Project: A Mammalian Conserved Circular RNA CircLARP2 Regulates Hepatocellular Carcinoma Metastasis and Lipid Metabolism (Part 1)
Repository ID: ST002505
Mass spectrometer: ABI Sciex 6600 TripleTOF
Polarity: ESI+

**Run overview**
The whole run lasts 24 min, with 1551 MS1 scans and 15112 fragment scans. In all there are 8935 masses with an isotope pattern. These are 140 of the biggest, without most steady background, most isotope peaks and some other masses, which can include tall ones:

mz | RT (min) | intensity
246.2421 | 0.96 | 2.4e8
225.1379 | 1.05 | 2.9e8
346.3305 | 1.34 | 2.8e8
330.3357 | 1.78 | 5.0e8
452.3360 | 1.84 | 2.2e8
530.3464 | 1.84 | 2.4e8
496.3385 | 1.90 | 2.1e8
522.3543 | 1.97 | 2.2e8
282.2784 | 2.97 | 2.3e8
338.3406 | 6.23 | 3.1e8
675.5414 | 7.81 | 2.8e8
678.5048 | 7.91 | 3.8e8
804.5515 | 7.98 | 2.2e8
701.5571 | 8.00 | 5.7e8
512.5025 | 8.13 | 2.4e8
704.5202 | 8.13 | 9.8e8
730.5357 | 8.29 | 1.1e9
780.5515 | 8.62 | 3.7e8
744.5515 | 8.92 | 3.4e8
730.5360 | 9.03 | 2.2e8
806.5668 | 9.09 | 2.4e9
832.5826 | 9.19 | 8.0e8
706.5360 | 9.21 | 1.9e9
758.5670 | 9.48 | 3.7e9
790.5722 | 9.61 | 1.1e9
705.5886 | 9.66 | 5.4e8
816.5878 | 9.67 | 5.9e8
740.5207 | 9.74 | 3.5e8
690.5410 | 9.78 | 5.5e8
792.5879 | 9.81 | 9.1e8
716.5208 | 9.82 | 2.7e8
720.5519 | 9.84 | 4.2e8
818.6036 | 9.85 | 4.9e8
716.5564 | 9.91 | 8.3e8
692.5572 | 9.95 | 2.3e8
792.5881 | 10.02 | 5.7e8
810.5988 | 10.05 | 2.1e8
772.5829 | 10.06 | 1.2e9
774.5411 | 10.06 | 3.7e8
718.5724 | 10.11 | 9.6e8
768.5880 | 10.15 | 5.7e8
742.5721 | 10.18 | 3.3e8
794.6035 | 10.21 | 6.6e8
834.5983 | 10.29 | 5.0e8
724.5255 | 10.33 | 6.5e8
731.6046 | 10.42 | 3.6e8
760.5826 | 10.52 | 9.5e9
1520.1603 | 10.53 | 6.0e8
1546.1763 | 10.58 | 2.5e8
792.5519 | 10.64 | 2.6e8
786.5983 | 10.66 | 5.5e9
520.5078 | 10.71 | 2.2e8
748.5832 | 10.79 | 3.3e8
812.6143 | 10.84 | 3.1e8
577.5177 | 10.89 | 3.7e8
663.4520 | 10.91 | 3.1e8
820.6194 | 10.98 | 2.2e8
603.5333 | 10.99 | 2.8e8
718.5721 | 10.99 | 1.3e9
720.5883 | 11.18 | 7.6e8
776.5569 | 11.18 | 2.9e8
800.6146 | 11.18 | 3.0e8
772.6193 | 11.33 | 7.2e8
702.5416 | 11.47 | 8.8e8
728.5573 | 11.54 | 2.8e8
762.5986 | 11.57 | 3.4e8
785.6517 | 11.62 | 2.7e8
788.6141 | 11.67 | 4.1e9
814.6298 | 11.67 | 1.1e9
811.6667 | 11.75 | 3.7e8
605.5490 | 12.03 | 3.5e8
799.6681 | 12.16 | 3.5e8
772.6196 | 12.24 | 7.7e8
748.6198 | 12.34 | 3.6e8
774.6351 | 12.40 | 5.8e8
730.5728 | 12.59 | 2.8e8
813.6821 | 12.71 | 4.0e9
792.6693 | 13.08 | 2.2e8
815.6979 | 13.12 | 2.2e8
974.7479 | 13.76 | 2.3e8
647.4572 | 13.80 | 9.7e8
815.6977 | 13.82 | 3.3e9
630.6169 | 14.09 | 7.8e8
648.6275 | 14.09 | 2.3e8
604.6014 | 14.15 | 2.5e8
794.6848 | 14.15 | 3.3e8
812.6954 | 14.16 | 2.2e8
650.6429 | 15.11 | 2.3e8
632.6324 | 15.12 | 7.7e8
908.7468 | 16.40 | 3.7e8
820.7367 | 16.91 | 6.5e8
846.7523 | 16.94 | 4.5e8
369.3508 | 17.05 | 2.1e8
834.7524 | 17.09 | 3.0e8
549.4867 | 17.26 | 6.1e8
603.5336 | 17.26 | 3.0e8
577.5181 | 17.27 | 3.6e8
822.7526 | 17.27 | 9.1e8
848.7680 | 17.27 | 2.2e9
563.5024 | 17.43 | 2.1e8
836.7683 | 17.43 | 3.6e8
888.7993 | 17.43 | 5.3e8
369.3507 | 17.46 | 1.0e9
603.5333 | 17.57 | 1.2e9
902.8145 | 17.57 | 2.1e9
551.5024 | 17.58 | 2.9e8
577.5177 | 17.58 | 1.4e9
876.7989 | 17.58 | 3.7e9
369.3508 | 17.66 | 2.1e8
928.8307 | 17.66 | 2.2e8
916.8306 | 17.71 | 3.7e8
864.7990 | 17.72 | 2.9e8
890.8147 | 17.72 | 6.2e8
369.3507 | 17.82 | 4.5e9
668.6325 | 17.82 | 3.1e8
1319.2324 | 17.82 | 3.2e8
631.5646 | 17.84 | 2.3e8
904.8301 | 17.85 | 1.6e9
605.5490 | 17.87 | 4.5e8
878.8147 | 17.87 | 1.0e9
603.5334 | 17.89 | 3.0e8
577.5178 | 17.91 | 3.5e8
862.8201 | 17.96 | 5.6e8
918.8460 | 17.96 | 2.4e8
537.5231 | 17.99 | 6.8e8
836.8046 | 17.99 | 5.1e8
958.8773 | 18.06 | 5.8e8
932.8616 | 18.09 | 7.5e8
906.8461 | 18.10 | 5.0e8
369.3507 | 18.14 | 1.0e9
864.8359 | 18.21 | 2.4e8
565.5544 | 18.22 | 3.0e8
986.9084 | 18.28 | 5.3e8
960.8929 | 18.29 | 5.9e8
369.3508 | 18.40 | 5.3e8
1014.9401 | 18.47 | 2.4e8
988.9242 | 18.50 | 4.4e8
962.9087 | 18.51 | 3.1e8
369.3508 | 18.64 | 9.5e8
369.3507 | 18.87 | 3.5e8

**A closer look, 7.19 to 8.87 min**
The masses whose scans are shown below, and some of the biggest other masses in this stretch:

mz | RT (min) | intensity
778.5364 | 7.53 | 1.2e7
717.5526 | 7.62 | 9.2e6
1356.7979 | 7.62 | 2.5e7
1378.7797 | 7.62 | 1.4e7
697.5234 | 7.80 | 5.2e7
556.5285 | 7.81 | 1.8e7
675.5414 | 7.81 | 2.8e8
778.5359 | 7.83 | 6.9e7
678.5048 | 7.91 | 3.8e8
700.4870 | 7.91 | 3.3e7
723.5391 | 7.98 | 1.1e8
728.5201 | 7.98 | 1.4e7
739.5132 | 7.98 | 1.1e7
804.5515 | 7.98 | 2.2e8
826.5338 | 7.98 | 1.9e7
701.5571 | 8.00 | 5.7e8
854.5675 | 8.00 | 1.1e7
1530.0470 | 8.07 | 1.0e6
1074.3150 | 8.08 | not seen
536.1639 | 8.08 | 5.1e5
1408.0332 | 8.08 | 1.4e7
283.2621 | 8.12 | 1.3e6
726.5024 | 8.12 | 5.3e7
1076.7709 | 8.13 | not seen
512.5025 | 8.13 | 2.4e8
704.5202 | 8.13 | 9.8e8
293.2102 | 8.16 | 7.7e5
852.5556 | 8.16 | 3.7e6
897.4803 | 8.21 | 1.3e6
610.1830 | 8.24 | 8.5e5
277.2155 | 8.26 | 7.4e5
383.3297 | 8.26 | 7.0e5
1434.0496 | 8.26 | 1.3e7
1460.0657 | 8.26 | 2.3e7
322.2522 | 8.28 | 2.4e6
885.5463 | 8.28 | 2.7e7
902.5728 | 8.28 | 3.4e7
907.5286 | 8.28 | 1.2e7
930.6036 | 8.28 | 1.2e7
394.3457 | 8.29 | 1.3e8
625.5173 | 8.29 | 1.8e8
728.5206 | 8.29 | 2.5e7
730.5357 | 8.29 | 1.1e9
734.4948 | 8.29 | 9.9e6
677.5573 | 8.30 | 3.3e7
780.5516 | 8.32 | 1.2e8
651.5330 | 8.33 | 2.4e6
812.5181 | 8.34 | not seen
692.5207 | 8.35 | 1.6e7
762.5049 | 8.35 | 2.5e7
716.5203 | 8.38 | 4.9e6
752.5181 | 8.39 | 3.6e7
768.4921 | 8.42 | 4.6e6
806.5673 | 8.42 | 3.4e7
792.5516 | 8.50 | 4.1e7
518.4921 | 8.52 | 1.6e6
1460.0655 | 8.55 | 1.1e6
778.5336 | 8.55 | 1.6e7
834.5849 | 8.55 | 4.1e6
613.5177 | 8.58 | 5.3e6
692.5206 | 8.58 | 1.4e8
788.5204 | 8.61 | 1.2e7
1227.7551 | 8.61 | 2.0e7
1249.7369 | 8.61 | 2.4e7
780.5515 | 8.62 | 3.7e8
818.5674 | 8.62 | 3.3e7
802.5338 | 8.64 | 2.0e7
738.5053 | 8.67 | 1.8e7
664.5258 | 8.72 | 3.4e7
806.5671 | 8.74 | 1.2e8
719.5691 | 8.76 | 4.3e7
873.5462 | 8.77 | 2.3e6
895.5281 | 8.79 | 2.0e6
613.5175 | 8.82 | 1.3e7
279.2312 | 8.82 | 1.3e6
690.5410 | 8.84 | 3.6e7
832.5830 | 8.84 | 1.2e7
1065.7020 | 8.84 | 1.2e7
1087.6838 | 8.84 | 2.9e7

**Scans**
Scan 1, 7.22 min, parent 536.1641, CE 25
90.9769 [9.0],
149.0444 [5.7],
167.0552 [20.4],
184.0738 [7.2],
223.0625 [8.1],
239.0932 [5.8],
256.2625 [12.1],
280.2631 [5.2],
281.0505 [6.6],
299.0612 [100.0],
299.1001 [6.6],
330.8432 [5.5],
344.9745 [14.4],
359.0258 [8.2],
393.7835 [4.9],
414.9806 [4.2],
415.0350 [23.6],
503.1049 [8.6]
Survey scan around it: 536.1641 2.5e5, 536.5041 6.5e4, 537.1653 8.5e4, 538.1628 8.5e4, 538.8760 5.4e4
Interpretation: Reads as siloxane background ion. Confidence 0.95.

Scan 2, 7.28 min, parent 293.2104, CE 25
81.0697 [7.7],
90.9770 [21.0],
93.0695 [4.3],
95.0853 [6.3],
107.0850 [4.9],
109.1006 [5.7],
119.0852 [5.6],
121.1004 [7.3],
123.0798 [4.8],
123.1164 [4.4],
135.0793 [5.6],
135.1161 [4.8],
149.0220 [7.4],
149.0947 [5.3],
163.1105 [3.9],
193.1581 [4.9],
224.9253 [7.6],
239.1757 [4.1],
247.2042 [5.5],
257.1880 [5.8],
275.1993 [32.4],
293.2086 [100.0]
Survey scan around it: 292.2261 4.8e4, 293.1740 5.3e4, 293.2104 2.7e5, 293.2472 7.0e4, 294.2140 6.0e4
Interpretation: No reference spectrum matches. No formula scored well. Fragments with one fitting formula: 119.0852 C9H11+, 95.0853 C7H11+, 93.0695 C7H9+, 81.0697 C6H9+.

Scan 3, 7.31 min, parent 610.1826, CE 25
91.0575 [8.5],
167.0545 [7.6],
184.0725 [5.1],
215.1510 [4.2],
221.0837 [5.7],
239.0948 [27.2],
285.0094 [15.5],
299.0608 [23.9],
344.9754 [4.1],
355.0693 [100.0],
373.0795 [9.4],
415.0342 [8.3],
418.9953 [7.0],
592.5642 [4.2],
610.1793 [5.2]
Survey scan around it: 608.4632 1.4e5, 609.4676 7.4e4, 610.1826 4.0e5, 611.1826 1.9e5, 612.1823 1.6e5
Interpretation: Reads as siloxane background ion. Confidence 0.95.

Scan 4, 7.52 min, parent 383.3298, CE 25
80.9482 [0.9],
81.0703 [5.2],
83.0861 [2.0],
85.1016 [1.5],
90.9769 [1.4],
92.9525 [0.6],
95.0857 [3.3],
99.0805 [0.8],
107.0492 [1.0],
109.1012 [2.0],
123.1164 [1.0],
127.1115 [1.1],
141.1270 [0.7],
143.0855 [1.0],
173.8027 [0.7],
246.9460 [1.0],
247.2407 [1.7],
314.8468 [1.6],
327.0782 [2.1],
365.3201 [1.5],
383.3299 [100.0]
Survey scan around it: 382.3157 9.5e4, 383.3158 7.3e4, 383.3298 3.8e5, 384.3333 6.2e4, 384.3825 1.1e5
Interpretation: The ion is C27H43O+. Confidence 1.00. Class: Steroids and steroid derivatives.
Ranked candidates:
  3,5-cholestadien-7-one, CC(C)CCCC(C)C1CCC2C3C(=O)C=C4C=CCCC4(C)C3CCC12C as [M+H]+: 0.14
  Cholest-4,6-Dien-3-One, CC(C)CCCC(C)C1CCC2C3C=CC4=CC(=O)CCC4(C)C3CCC12C as [M+H]+: 0.14
  CC(C)CCCC(C)C1CCC2C3C(C=O)=C4C=CCCC4(C)C3CCC12C as [M+H]+: 0.04
  7-Oxocholesterol, CC(C)CCCC(C)C1CCC2C3C(=O)C=C4CC(O)CCC4(C)C3CCC12C as [M+H-H2O]+: 0.04
  other: 0.64
Peak assignments:
  383.3299: precursor
  365.3201: C27H41+
  143.0855: C11H11+
  141.1270: C9H17O+
  127.1115: C8H15O+
  123.1164: C9H15+
  109.1012: C8H13+
  107.0492: C7H7O+
  99.0805: C6H11O+
  95.0857: C7H11+
  85.1016: C6H13+
  83.0861: C6H11+
  81.0703: C6H9+

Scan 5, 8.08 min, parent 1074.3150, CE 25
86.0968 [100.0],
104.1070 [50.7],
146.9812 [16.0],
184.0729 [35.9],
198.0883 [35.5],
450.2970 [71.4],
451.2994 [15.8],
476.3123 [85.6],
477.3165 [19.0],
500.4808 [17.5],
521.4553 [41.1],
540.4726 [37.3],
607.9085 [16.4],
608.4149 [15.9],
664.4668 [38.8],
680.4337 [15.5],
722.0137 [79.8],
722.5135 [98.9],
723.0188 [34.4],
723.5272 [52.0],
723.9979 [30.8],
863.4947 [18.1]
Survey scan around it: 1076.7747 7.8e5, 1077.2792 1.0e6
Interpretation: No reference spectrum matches. No formula scored well. Fragments with one fitting formula: 104.1070 C5H14NO+, 86.0968 C5H12N+. Often a marker: 104.1070 (choline); isomers are possible.

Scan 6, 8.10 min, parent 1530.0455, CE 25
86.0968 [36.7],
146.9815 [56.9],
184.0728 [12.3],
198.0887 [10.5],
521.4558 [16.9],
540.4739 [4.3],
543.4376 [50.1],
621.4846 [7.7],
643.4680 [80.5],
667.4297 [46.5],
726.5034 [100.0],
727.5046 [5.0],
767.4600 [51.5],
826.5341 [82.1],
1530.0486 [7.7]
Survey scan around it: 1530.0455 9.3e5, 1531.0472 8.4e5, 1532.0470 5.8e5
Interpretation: Best ion formula, uncertain: C84H152N2NaO16P2+. Another ion of the same compound would help confirm this. Some main peaks are unassigned, so the spectrum may be mixed.

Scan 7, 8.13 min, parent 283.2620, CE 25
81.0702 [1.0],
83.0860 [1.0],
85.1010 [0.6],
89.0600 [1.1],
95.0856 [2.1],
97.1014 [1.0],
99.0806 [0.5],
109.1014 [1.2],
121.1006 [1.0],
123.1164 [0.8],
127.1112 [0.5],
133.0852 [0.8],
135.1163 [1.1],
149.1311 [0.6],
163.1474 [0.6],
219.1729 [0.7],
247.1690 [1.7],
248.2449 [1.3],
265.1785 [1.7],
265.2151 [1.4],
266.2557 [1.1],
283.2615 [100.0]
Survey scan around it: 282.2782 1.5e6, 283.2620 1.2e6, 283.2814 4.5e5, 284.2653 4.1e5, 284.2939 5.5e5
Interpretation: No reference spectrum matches. No formula scored well. Fragments with one fitting formula: 123.1164 C9H15+, 109.1014 C8H13+, 99.0806 C6H11O+, 97.1014 C7H13+, 95.0856 C7H11+, 89.0600 C4H9O2+, 85.1010 C6H13+, 83.0860 C6H11+, 81.0702 C6H9+. Often a marker: 89.0600 (polyethylene glycol unit); isomers are possible.

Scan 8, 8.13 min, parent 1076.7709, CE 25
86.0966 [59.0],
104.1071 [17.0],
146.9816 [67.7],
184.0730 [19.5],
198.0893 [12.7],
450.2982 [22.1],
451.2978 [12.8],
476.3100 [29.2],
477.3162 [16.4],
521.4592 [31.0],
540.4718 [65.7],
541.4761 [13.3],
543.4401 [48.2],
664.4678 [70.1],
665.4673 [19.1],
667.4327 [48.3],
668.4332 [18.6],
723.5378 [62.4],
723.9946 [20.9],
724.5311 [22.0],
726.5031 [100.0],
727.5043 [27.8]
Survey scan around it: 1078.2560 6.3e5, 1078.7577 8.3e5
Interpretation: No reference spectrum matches. No formula scored well. Fragments with one fitting formula: 104.1071 C5H14NO+, 86.0966 C5H12N+. Often a marker: 104.1071 (choline); isomers are possible.

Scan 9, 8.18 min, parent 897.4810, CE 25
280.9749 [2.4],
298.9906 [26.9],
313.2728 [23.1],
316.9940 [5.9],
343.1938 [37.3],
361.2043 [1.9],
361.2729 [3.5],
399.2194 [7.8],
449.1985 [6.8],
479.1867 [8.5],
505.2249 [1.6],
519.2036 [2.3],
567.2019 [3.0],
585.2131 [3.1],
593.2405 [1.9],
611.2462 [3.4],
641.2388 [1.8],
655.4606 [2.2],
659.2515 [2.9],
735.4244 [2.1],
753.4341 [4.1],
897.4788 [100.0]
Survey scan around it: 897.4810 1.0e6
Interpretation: Best ion formula, uncertain: C50H76KNaO8P+. Another ion of the same compound would help confirm this.

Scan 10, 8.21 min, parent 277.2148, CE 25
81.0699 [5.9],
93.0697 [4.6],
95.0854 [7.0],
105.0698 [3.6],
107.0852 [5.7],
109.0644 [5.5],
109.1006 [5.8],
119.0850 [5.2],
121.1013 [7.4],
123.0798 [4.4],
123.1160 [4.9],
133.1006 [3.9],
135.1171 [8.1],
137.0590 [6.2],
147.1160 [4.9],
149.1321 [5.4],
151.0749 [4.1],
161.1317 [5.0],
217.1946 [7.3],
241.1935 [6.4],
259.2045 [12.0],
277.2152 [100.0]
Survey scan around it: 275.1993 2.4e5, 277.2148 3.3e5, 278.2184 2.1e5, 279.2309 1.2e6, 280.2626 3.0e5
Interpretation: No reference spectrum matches. No formula scored well. Losses from the precursor: H2O to 259.2045, 2 H2O to 241.1935, C2H4O2 to 217.1946. Fragments with one fitting formula: 149.1321 C11H17+, 135.1171 C10H15+, 121.1013 C9H13+, 107.0852 C8H11+, 105.0698 C8H9+, 95.0854 C7H11+, 93.0697 C7H9+, 81.0699 C6H9+.

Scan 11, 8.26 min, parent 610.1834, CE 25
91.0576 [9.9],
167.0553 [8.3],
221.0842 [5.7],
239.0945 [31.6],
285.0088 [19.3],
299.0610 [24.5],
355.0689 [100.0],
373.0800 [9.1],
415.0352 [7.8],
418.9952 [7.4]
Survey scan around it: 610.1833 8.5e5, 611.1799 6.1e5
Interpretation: Reads as siloxane background ion. Confidence 0.95.

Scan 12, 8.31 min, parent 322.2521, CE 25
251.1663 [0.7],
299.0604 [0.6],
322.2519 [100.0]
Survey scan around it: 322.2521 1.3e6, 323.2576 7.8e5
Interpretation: Reads as siloxane background ion. Confidence 0.95.

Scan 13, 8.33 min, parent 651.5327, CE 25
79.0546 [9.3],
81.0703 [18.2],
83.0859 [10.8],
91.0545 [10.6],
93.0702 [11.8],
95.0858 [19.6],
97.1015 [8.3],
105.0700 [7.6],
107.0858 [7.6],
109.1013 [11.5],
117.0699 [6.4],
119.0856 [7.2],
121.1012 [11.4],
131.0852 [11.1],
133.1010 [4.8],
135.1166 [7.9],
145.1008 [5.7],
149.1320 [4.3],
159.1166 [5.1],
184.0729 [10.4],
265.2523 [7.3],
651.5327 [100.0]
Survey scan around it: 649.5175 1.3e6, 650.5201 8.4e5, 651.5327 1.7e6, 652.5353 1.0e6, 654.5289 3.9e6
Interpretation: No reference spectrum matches. Ranked ion formulas (unconfirmed): C43H71O4+ 0.86. If C43H71O4+: fragments: 265.2523 C18H33O+, 159.1166 C12H15+, 149.1320 C11H17+, 145.1008 C11H13+, 135.1166 C10H15+, 133.1010 C10H13+, 131.0852 C10H11+, 121.1012 C9H13+, 119.0856 C9H11+, 117.0699 C9H9+, 109.1013 C8H13+, 107.0858 C8H11+, 105.0700 C8H9+, 97.1015 C7H13+, 95.0858 C7H11+, 93.0702 C7H9+, 91.0545 C7H7+, 83.0859 C6H11+, 81.0703 C6H9+, 79.0546 C6H7+.

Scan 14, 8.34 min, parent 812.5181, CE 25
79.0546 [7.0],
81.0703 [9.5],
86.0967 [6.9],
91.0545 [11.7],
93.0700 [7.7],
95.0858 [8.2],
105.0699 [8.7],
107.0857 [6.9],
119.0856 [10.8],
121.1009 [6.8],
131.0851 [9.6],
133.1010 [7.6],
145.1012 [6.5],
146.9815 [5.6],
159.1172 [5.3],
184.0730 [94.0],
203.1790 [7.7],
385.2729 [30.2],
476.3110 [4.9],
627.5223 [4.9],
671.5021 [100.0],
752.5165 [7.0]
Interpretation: The ion is C47H75NO8P+. Confidence 1.00. Class: Glycerophospholipids.
Peak assignments:
  203.1790: C15H23+
  184.0730: C5H15NO4P+
  159.1172: C12H15+
  145.1012: C11H13+
  133.1010: C10H13+
  131.0851: C10H11+
  121.1009: C9H13+
  119.0856: C9H11+
  107.0857: C8H11+
  105.0699: C8H9+
  95.0858: C7H11+
  93.0700: C7H9+
  91.0545: C7H7+
  86.0967: C5H12N+
  81.0703: C6H9+
  79.0546: C6H7+

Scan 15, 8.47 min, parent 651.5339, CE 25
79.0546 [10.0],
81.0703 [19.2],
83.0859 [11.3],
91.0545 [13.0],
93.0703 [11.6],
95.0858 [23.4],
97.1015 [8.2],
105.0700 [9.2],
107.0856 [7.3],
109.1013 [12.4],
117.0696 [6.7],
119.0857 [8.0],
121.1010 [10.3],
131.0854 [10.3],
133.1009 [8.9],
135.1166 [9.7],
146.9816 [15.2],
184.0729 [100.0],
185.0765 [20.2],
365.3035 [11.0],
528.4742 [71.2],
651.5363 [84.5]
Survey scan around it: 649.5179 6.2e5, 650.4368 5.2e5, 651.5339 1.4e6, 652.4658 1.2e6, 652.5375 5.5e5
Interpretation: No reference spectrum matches. No formula scored well. Fragments with one fitting formula: 135.1166 C10H15+, 133.1009 C10H13+, 131.0854 C10H11+, 121.1010 C9H13+, 119.0857 C9H11+, 117.0696 C9H9+, 109.1013 C8H13+, 107.0856 C8H11+, 105.0700 C8H9+, 97.1015 C7H13+, 95.0858 C7H11+, 93.0703 C7H9+, 91.0545 C7H7+, 83.0859 C6H11+, 81.0703 C6H9+, 79.0546 C6H7+.

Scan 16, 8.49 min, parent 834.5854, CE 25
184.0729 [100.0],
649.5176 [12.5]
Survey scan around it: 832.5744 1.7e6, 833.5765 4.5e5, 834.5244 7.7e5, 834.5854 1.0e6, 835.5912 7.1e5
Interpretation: Tentatively the lipid PC 36:2;O3 (C44H84NO11P, [M+H]+). Confidence 0.51.
Peak assignments:
  184.0729: C5H15NO4P+

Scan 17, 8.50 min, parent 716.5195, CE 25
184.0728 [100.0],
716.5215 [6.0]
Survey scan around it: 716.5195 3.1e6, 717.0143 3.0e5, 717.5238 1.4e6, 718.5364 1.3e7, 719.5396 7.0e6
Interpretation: Likely formula C39H74NO8P ([M+H]+, ion C39H75NO8P+). Confidence 0.82. Class: Glycerophospholipids.
Peak assignments:
  716.5215: precursor
  184.0728: C5H15NO4P+

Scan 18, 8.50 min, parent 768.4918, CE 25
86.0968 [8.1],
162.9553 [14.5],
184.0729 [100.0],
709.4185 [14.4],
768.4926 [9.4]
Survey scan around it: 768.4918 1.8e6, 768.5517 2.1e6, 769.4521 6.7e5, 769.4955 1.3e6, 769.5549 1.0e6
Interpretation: Best ion formula, uncertain: C40H76KNO8P+. Confidence 0.88. Class: Glycerophospholipids. Another ion of the same compound would help confirm this. The spectrum may be mixed.
Peak assignments:
  768.4926: precursor
  162.9553: C2H5KO4P+
  86.0968: C5H12N+

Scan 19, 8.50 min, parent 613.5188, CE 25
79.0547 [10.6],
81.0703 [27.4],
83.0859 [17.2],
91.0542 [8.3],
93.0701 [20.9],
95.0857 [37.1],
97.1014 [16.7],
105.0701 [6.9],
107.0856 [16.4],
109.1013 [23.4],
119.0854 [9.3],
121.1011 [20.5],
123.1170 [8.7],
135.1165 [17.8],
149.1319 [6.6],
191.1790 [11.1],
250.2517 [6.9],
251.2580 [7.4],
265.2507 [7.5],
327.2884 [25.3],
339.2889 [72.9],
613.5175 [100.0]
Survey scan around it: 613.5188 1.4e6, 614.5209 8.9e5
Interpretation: Best ion formula, uncertain: C40H69O4+.
Peak assignments:
  613.5175: precursor
  339.2889: C21H39O3+
  191.1790: C14H23+
  149.1319: C11H17+
  135.1165: C10H15+
  123.1170: C9H15+
  121.1011: C9H13+
  119.0854: C9H11+
  109.1013: C8H13+
  107.0856: C8H11+
  105.0701: C8H9+
  97.1014: C7H13+
  95.0857: C7H11+
  93.0701: C7H9+
  91.0542: C7H7+
  83.0859: C6H11+
  81.0703: C6H9+
  79.0547: C6H7+

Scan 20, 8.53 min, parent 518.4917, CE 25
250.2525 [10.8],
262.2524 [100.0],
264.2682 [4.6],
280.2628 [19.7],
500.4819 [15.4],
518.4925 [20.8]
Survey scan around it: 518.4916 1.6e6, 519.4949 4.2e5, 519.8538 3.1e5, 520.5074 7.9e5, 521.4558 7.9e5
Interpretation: Tentatively the lipid Cer 34:2;O2 (C34H65NO3, [M+H-H2O]+). Confidence 0.57.
Peak assignments:
  518.4925: precursor
  500.4819: C34H62NO+
  280.2628: C18H34NO+
  264.2682: C18H34N+
  262.2524: C18H32N+
  250.2525: C17H32N+

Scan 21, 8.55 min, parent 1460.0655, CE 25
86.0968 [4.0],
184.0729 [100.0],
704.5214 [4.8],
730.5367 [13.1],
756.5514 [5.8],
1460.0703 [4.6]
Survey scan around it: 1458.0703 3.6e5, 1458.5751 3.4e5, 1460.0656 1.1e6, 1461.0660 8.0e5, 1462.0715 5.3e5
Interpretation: Likely the lipid PC 32:2 (C40H76NO8P, [2M+H]+). Another ion of the same compound would help confirm this. Confidence 0.75.
Peak assignments:
  1460.0703: precursor
  184.0729: C5H15NO4P+
  86.0968: C5H12N+

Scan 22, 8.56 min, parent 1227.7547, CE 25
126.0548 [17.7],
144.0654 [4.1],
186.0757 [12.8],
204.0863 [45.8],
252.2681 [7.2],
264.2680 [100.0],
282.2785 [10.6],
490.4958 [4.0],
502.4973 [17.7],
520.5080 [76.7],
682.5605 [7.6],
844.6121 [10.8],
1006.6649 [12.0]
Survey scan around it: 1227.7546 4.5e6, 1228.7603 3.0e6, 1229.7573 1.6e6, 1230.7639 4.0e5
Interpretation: Likely formula C60H110N2O23 ([M+H]+, ion C60H111N2O23+). Confidence 0.99. Class: Sphingolipids.
Ranked candidates for C60H110N2O23 [M+H]+:
  Gb4Cer d18:1/16:0, CCCCCCCCCCCCCC=CC(O)C(COC1OC(CO)C(OC2OC(CO)C(OC3OC(CO)C(O)C(OC4OC(CO)C(O)C(O)C4NC(C)=O)C3O)C(O)C2O)C(O)C1O)NC(=O)CCCCCCCCCCCCCCC: 0.22
  iGb4Cer d18:1/16:0, CCCCCCCCCCCCCC=CC(O)C(COC1OC(CO)C(OC2OC(CO)C(O)C(OC3OC(CO)C(O)C(OC4OC(CO)C(O)C(O)C4NC(C)=O)C3O)C2O)C(O)C1O)NC(=O)CCCCCCCCCCCCCCC: 0.04
  CCCCCCCCCCCCCC=CC(O)C(COC1OC(CO)C(OC2OC(CO)C(OC3OC(CO)C(O)C(O)C3NC(C)=O)C(OC3OC(CO)C(O)C(O)C3O)C2O)C(O)C1O)NC(=O)CCCCCCCCCCCCCCC: 0.04
  CCCCCCCCCCCCCC=CC(O)C(COC1OC(CO)C(OC2OC(COC3OC(CO)C(O)C(O)C3NC(C)=O)C(O)C(OC3OC(CO)C(O)C(O)C3O)C2O)C(O)C1O)NC(=O)CCCCCCCCCCCCCCC: 0.04
  other: 0.66
Peak assignments:
  502.4973: C34H64NO+
  282.2785: C18H36NO+
  264.2680: C18H34N+
  252.2681: C17H34N+
  204.0863: C8H14NO5+
  186.0757: C8H12NO4+
  144.0654: C6H10NO3+
  126.0548: C6H8NO2+

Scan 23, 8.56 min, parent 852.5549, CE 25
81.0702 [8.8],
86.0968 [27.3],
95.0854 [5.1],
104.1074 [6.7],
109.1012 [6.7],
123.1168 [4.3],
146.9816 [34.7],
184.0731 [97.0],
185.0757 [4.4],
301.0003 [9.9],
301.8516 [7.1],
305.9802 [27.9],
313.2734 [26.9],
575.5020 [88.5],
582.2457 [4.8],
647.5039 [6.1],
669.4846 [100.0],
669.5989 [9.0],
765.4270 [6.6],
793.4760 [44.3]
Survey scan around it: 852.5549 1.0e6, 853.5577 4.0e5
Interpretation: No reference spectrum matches. No formula scored well. Fragments with one fitting formula: 109.1012 C8H13+, 104.1074 C5H14NO+, 95.0854 C7H11+, 86.0968 C5H12N+, 81.0702 C6H9+.

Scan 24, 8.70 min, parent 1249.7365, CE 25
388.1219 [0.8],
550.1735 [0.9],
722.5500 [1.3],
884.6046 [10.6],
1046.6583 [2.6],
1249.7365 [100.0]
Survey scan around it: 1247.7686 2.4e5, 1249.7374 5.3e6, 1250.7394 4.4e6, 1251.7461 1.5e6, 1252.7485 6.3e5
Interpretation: Elutes with scan 22, and the two masses fit one molecule, C60H110N2O23, as [M+H]+ there and [M+Na]+ here. [M+Na]+ of C60H110N2O23; a weak lead is CCCCCCCCCCCCCC=CC(O)C(COC1OC(CO)C(OC2OC(CO)C(OC3OC(CO)C(O)C(O)C3NC(C)=O)C(OC3OC(CO)C(O)C(O)C3O)C2O)C(O)C1O)NC(=O)CCCCCCCCCCCCCCC or something close to it. Confidence 0.52. Class: Sphingolipids.
Peak assignments:
  1249.7365: precursor
  884.6046: C46H87NNaO13+
  388.1219: C14H23NNaO10+

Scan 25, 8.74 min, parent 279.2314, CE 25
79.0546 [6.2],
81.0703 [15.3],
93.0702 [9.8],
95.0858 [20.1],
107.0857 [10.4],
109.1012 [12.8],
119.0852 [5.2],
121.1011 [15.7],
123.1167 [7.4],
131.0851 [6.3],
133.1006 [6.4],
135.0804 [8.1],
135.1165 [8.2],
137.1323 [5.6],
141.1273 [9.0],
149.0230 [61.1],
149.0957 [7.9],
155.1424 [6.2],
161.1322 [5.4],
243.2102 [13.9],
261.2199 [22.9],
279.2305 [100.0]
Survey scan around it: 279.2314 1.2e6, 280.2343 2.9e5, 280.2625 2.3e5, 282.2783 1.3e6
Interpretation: The ion is C18H31O2+. Confidence 1.00. Class: Fatty Acyls.
Peak assignments:
  279.2305: precursor
  243.2102: C18H27+
  161.1322: C12H17+
  155.1424: C10H19O+
  149.0957: C10H13O+
  141.1273: C9H17O+
  137.1323: C10H17+
  135.1165: C10H15+
  135.0804: C9H11O+
  133.1006: C10H13+
  131.0851: C10H11+
  123.1167: C9H15+
  121.1011: C9H13+
  119.0852: C9H11+
  109.1012: C8H13+
  107.0857: C8H11+
  95.0858: C7H11+
  93.0702: C7H9+
  81.0703: C6H9+
  79.0546: C6H7+

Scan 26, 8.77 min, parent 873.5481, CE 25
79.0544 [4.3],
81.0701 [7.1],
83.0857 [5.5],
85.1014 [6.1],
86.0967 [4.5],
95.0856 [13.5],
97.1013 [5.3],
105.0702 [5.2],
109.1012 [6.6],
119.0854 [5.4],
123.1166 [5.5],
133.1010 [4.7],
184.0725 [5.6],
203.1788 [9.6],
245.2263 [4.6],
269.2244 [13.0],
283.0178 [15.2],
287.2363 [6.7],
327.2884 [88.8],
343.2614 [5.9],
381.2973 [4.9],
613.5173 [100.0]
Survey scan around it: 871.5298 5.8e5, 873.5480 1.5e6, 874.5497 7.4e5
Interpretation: The ion is C46H82O13P+.

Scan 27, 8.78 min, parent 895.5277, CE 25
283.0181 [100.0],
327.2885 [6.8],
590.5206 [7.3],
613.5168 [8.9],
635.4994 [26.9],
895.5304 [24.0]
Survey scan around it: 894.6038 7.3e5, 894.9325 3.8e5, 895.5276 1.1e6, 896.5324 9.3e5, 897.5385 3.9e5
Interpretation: The ion is C46H81NaO13P+.

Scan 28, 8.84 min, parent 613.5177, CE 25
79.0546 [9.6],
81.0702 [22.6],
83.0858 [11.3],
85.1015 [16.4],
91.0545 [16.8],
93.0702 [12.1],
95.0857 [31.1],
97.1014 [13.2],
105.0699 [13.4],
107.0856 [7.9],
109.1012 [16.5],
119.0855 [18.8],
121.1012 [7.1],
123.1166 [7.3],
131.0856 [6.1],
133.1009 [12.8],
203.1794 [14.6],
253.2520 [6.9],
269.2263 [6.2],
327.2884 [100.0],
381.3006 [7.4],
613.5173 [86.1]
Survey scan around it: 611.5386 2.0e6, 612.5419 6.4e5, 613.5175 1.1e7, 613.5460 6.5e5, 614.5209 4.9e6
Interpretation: The ion is C40H69O4+. Confidence 0.98. Class: Glycerolipids.
Peak assignments:
  613.5173: precursor
  381.3006: C23H41O4+
  269.2263: C20H29+
  253.2520: C17H33O+
  203.1794: C15H23+
  133.1009: C10H13+
  131.0856: C10H11+
  123.1166: C9H15+
  121.1012: C9H13+
  119.0855: C9H11+
  109.1012: C8H13+
  107.0856: C8H11+
  105.0699: C8H9+
  97.1014: C7H13+
  95.0857: C7H11+
  93.0702: C7H9+
  91.0545: C7H7+
  85.1015: C6H13+
  83.0858: C6H11+
  81.0702: C6H9+
  79.0546: C6H7+

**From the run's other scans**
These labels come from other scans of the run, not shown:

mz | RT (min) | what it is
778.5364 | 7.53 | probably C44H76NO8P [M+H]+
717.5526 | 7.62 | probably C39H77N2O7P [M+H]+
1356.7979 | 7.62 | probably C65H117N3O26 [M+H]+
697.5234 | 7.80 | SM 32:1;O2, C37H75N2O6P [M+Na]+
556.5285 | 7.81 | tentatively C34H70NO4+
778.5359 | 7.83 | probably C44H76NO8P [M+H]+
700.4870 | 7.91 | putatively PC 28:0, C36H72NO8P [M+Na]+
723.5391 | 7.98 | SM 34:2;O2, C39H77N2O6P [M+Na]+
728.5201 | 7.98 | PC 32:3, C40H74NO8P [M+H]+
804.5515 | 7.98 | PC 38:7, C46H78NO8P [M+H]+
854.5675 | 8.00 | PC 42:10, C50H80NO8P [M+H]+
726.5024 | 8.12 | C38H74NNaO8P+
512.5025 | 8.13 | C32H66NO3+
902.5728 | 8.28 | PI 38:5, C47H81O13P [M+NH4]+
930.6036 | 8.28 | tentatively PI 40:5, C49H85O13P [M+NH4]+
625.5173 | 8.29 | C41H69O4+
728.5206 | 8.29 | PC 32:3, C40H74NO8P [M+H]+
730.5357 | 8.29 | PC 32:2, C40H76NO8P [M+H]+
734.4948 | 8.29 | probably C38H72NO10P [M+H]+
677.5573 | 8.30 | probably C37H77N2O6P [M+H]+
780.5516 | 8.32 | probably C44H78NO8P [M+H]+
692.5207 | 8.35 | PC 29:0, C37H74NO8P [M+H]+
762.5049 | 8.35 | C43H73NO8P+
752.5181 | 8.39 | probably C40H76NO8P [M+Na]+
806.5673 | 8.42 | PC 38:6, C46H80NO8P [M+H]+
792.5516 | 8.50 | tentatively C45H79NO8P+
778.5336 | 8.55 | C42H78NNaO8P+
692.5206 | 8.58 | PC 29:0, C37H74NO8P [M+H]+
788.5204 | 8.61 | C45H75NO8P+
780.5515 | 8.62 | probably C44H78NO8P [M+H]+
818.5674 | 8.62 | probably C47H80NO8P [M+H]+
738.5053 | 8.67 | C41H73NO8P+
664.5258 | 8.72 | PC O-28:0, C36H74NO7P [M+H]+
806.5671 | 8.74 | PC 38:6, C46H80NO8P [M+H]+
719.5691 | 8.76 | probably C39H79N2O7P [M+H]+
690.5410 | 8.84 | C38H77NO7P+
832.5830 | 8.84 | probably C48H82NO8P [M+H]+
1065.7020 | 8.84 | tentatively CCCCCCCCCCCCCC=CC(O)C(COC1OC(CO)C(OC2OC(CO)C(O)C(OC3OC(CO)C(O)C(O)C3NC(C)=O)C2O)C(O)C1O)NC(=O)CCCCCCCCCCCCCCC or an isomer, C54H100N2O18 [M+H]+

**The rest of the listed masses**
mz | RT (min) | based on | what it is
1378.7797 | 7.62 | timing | probably [M+Na]+ of the molecule that gives 1356.7979 (C65H117N3O26)
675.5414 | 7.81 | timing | probably [M+H]+ of the molecule that gives 697.5234 (SM 32:1;O2)
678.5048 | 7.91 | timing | probably [M+H]+ of the molecule that gives 700.4870 (putatively PC 28:0)
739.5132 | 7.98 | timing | probably [M+K]+ of the molecule that gives 723.5391 (SM 34:2;O2)
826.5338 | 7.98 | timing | probably [M+Na]+ of the molecule that gives 804.5515 (PC 38:7)
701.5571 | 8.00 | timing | probably [M+H]+ of the molecule that gives 723.5391 (SM 34:2;O2)
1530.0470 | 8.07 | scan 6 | tentatively C84H152N2NaO16P2+ (the spectrum may be mixed)
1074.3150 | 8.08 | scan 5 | unknown
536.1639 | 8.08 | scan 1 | probably a siloxane background ion
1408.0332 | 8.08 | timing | probably [2M+H]+ of the molecule that gives 726.5024 (C38H74NO8P)
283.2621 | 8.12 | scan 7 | unknown
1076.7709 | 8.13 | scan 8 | unknown
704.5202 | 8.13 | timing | probably [M+H]+ of the molecule that gives 726.5024 (C38H74NO8P)
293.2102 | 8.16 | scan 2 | unknown
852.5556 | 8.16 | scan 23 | unknown
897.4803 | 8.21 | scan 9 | tentatively C50H76KNaO8P+
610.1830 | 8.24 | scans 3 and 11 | probably a siloxane background ion
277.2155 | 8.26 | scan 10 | unknown
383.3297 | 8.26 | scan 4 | C27H43O+
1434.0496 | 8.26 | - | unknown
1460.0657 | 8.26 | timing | probably [2M+H]+ of the molecule that gives 730.5357 (PC 32:2)
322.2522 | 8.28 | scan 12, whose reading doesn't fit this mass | unknown
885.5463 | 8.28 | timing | probably [M+H]+ of the molecule that gives 902.5728 (PI 38:5)
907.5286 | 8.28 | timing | probably [M+Na]+ of the molecule that gives 902.5728 (PI 38:5)
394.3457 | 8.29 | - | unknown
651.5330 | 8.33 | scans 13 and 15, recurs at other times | unknown (perhaps background, or a peak's tail)
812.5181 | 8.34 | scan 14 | C47H75NO8P+ (not in the survey scan, so doubtful)
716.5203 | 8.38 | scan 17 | probably C39H74NO8P [M+H]+
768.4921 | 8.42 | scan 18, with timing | probably [M+K]+ of the molecule that gives 752.5181 (C40H76NO8P)
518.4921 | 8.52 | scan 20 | tentatively Cer 34:2;O2, C34H65NO3 [M+H-H2O]+
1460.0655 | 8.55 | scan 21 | likely PC 32:2, C40H76NO8P [2M+H]+
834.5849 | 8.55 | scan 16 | tentatively PC 36:2;O3, C44H84NO11P [M+H]+
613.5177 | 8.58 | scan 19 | tentatively C40H69O4+
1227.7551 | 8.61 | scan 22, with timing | probably [M+H]+ of the molecule that gives 1249.7369 (C60H110N2O23)
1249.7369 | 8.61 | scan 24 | tentatively CCCCCCCCCCCCCC=CC(O)C(COC1OC(CO)C(OC2OC(CO)C(OC3OC(CO)C(O)C(O)C3NC(C)=O)C(OC3OC(CO)C(O)C(O)C3O)C2O)C(O)C1O)NC(=O)CCCCCCCCCCCCCCC or an isomer, C60H110N2O23 [M+Na]+
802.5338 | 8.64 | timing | probably [M+Na]+ of the molecule that gives 780.5515 (C44H78NO8P)
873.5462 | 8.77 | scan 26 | probably C46H82O13P+
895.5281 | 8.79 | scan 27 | probably C46H81NaO13P+
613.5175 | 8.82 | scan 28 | C40H69O4+
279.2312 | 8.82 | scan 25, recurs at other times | C18H31O2+ (perhaps background, or a peak's tail)
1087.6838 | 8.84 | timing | probably [M+Na]+ of the molecule that gives 1065.7020 (C54H100N2O18)

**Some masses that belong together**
- At 7.62 min, 2 masses probably come from one molecule, C65H117N3O26: 1356.7979 [M+H]+ and 1378.7797 [M+Na]+.
- At 7.80 min, 2 masses probably come from one molecule, SM 32:1;O2 (C37H75N2O6P): 697.5234 [M+Na]+ and 675.5414 [M+H]+.
- At 7.91 min, 2 masses probably come from one molecule, putatively PC 28:0 (C36H72NO8P): 700.4870 [M+Na]+ and 678.5048 [M+H]+.
- At 7.98 min, 2 masses probably come from one molecule, PC 38:7 (C46H78NO8P): 804.5515 [M+H]+ and 826.5338 [M+Na]+.
- At 7.98 min, 3 masses probably come from one molecule, SM 34:2;O2 (C39H77N2O6P): 723.5391 [M+Na]+, 701.5571 [M+H]+ and 739.5132 [M+K]+.
- At 8.12 min, 3 masses probably come from one molecule, C38H74NO8P: 726.5024 [M+Na]+, 704.5202 [M+H]+ and 1408.0332 [2M+H]+.
- At 8.28 min, 3 masses probably come from one molecule, PI 38:5 (C47H81O13P): 902.5728 [M+NH4]+, 885.5463 [M+H]+ and 907.5286 [M+Na]+.
- At 8.29 min, 2 masses probably come from one molecule, PC 32:2 (C40H76NO8P): 730.5357 [M+H]+ and 1460.0657 [2M+H]+.
- At 8.39 min, 2 masses probably come from one molecule, C40H76NO8P: 752.5181 [M+Na]+ and 768.4921 [M+K]+.
- At 8.61 min, 2 masses probably come from one molecule, tentatively CCCCCCCCCCCCCC=CC(O)C(COC1OC(CO)C(OC2OC(CO)C(OC3OC(CO)C(O)C(O)C3NC(C)=O)C(OC3OC(CO)C(O)C(O)C3O)C2O)C(O)C1O)NC(=O)CCCCCCCCCCCCCCC or an isomer (C60H110N2O23): 1249.7369 [M+Na]+ and 1227.7551 [M+H]+.
- At 8.62 min, 2 masses probably come from one molecule, C44H78NO8P: 780.5515 [M+H]+ and 802.5338 [M+Na]+.
- At 8.84 min, 2 masses probably come from one molecule, tentatively CCCCCCCCCCCCCC=CC(O)C(COC1OC(CO)C(OC2OC(CO)C(O)C(OC3OC(CO)C(O)C(O)C3NC(C)=O)C2O)C(O)C1O)NC(=O)CCCCCCCCCCCCCCC or an isomer (C54H100N2O18): 1065.7020 [M+H]+ and 1087.6838 [M+Na]+.